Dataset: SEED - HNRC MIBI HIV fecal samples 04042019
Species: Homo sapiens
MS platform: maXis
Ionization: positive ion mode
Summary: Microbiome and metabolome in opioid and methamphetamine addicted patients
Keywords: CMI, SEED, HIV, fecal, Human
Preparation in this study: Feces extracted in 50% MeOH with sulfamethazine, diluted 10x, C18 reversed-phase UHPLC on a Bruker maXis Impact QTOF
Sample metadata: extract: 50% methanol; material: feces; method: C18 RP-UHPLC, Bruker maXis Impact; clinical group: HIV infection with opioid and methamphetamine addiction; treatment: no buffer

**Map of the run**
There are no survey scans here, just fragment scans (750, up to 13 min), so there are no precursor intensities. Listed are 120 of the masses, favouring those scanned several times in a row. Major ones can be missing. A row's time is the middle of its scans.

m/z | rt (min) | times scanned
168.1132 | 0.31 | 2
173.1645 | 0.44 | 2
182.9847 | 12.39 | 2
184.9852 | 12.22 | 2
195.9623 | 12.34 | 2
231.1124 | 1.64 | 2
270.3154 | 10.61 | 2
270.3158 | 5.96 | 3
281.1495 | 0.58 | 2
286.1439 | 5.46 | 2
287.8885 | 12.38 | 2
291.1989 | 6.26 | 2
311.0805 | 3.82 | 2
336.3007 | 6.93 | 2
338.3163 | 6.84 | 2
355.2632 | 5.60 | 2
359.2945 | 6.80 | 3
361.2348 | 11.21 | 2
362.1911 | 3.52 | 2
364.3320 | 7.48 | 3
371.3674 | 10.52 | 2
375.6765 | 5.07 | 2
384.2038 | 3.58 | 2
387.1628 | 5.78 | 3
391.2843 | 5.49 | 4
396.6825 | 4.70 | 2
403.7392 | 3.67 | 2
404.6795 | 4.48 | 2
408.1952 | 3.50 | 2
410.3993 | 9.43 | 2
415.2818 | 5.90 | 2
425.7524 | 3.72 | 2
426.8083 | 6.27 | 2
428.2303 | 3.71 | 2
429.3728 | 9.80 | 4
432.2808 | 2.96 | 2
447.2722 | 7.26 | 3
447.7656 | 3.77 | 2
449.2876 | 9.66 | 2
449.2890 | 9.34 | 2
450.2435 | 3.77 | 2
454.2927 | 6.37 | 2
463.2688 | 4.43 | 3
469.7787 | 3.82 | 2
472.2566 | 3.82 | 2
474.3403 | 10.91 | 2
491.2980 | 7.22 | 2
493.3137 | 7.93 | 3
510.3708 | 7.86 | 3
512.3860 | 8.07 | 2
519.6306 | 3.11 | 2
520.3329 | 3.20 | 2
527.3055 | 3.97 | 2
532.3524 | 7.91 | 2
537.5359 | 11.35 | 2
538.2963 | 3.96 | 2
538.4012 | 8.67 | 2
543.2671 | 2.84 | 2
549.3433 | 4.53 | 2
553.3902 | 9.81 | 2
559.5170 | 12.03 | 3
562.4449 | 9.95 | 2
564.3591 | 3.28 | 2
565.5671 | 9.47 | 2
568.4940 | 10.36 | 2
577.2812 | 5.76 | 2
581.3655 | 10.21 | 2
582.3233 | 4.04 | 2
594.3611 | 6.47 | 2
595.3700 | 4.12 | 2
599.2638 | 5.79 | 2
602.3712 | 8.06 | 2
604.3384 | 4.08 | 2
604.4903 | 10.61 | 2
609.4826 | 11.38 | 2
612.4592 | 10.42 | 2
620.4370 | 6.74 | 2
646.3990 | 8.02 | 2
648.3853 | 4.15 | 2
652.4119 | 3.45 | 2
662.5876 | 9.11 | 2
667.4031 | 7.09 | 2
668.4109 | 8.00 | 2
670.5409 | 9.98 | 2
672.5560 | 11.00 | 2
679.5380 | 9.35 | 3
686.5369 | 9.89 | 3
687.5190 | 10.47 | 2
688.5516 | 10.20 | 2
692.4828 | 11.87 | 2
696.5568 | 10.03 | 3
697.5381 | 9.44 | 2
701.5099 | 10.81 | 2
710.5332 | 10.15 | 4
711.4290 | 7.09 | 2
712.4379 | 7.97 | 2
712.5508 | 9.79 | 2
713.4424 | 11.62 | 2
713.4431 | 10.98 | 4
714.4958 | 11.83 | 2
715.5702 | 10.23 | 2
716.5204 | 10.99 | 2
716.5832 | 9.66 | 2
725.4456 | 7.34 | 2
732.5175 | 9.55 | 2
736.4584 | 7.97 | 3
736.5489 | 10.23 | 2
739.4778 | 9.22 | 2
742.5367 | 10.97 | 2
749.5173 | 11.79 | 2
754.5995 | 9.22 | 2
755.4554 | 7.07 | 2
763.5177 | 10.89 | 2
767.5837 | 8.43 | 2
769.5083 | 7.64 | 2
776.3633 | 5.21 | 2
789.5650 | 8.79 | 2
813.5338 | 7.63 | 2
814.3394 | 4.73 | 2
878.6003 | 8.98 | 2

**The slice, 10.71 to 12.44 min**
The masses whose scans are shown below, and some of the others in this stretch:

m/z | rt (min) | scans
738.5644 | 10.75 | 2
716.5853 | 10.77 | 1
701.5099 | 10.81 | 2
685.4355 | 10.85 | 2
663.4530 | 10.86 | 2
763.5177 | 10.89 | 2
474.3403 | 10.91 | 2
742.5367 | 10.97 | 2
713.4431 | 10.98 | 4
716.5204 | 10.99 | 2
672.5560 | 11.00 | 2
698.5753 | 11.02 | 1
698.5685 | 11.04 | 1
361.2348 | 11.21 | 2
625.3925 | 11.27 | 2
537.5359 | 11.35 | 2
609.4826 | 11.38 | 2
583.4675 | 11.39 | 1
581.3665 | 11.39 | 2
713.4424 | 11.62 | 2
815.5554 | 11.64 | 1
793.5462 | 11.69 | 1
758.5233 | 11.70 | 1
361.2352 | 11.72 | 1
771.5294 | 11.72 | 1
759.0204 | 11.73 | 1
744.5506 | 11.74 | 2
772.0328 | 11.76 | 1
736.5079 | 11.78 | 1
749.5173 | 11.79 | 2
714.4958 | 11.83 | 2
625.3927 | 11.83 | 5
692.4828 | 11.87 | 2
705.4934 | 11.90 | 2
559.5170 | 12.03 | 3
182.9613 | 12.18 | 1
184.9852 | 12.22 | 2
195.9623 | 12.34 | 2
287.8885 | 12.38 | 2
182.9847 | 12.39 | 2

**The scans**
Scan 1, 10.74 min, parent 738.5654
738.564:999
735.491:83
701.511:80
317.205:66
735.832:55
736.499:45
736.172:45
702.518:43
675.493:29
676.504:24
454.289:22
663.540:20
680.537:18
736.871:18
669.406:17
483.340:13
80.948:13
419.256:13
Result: Ion formula probably C44H77NNaO6+. Another ion of the same compound would help confirm this.

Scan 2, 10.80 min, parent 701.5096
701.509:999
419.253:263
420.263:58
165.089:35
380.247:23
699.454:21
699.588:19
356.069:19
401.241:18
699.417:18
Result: Ion formula probably C44H70NaO5+. A better scan would help confirm this.
Assigned peaks: 701.509: C44H70NaO5+ precursor; 420.263: C26H37NaO3+•; 419.253: C26H36NaO3+; 165.089: C8H14NaO2+

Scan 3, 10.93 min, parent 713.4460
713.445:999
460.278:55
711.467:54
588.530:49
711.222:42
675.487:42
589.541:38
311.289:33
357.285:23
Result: Ion formula probably C37H62N4NaO8+. A better scan would help confirm this.

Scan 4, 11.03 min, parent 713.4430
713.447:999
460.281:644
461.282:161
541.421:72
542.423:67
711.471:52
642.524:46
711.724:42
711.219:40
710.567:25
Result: Ion formula probably C37H62N4NaO8+. A better scan would help confirm this.
Possible structures for C37H62N4O8 [M+Na]+ (probability): Veraguamide G, C=CCCCC1OC(=O)C(C(C)C)N(C)C(=O)C2CCCN2C(=O)C(C(C)CC)OC(=O)C(C(C)C)N(C)C(=O)C(C(C)C)N=C(O)C1C 0.37; something else 0.63

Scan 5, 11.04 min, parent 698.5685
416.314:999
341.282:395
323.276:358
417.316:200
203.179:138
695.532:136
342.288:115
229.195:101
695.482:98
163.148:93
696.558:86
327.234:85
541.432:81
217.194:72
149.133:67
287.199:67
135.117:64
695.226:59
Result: Tentatively CCCCCCCCC=CCCCCCCCC(=O)OC1CCC2(C)C(CCC3C2CCC2(C)C(C(C)CCC(=O)NCC(=O)O)CCC32)C1 or a related isomer (C44H75NO5, [M+H]+). Class: Steroids and steroid derivatives.
Assigned peaks: 416.314: C26H42NO3+; 341.282: C24H37O+; 229.195: C17H25+; 217.194: C16H25+; 203.179: C15H23+; 163.148: C12H19+; 135.117: C10H15+

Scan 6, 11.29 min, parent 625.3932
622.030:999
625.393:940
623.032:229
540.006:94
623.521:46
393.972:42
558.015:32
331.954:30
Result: Ion formula probably C32H58NaO10+. Another ion of the same compound would help confirm this. Much of the strong signal is not assigned to this ion.

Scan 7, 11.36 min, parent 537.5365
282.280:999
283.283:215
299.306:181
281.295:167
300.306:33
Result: Ion formula C34H69N2O2+; adduct and structure open.

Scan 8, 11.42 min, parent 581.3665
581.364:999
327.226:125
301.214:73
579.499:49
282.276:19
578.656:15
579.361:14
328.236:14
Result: Ion formula C30H54NaO9+; adduct and structure open. Another ion of the same compound would help confirm this.

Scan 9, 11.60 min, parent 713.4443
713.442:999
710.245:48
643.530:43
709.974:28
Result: Ion formula C36H66NaO12+; adduct and structure open. Another ion of the same compound would help confirm this.

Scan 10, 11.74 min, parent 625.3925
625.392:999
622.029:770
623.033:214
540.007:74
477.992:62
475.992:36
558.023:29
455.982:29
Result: Ion formula probably C32H58NaO10+. Another ion of the same compound would help confirm this.

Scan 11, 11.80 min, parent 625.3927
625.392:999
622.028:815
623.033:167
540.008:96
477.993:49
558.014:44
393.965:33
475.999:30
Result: Ion formula probably C32H58NaO10+. Another ion of the same compound would help confirm this.

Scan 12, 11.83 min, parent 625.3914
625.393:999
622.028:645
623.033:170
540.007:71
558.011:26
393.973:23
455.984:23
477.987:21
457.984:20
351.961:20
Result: Ion formula probably C32H58NaO10+. Another ion of the same compound would help confirm this.

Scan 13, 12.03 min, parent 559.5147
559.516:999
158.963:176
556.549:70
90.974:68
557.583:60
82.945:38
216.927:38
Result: Reads as inorganic or metal-containing ion. A better scan would help confirm this.

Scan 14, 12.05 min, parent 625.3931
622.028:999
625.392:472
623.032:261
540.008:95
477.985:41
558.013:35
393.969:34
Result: Ion formula C32H58NaO10+; adduct and structure open. Another ion of the same compound would help confirm this. Much of the strong signal is not assigned to this ion.

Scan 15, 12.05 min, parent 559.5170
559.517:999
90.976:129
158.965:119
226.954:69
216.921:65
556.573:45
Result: Reads as inorganic or metal-containing ion.

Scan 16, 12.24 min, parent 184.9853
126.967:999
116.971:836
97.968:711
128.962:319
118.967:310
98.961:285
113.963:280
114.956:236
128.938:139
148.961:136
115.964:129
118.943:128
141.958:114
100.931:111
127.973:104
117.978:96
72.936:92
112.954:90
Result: Reads as inorganic or metal-containing ion.

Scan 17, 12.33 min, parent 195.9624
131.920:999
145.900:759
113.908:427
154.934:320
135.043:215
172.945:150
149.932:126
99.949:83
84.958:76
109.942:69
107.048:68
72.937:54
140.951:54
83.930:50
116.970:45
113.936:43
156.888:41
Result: Reads as inorganic or metal-containing ion.

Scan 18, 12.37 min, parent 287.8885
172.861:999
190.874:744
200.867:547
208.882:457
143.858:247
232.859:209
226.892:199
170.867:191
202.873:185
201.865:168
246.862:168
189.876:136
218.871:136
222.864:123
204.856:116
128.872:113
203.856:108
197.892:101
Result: Reads as inorganic or metal-containing ion.

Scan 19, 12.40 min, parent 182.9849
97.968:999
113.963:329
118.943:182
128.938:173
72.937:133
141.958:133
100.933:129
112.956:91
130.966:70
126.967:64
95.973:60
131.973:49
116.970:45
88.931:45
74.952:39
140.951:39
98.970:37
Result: Reads as inorganic or metal-containing ion.

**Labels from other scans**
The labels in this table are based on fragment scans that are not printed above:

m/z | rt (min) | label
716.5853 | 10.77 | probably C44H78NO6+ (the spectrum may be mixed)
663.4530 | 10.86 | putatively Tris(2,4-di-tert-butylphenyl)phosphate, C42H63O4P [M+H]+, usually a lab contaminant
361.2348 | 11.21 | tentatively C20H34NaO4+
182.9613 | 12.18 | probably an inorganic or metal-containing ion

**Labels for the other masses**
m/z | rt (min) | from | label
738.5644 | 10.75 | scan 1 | tentatively C44H77NNaO6+
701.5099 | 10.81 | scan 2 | tentatively C44H70NaO5+
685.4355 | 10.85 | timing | probably [M+Na]+ of the molecule that gives 663.4530 (putatively Tris(2,4-di-tert-butylphenyl)phosphate), usually a lab contaminant
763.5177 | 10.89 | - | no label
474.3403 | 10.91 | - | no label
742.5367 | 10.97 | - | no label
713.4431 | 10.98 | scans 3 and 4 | tentatively C37H62N4NaO8+
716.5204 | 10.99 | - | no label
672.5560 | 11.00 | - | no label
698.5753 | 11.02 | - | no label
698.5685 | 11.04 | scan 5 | tentatively CCCCCCCCC=CCCCCCCCC(=O)OC1CCC2(C)C(CCC3C2CCC2(C)C(C(C)CCC(=O)NCC(=O)O)CCC32)C1 or an isomer, C44H75NO5 [M+H]+
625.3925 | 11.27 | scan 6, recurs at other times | tentatively C32H58NaO10+ (the spectrum may be mixed) (perhaps background, or a peak's tail)
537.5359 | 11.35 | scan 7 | probably C34H69N2O2+
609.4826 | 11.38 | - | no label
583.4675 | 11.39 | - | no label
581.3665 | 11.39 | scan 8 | probably C30H54NaO9+
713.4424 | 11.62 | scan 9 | probably C36H66NaO12+
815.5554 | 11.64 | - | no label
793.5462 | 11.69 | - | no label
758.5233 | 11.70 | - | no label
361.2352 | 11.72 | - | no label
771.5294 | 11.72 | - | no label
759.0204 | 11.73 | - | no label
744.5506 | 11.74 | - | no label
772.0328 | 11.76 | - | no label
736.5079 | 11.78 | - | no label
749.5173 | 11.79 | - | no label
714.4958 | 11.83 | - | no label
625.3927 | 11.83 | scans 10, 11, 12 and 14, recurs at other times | tentatively C32H58NaO10+ (perhaps background, or a peak's tail)
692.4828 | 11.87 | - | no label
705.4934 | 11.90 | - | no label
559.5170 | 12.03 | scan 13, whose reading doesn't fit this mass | no label
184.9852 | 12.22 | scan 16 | probably an inorganic or metal-containing ion
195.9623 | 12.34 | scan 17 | probably an inorganic or metal-containing ion
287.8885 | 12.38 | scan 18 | probably an inorganic or metal-containing ion
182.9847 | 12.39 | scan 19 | probably an inorganic or metal-containing ion

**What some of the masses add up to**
- At 10.86 min, 2 masses probably come from one molecule, putatively Tris(2,4-di-tert-butylphenyl)phosphate (C42H63O4P), usually a lab contaminant: 663.4530 [M+H]+ and 685.4355 [M+Na]+.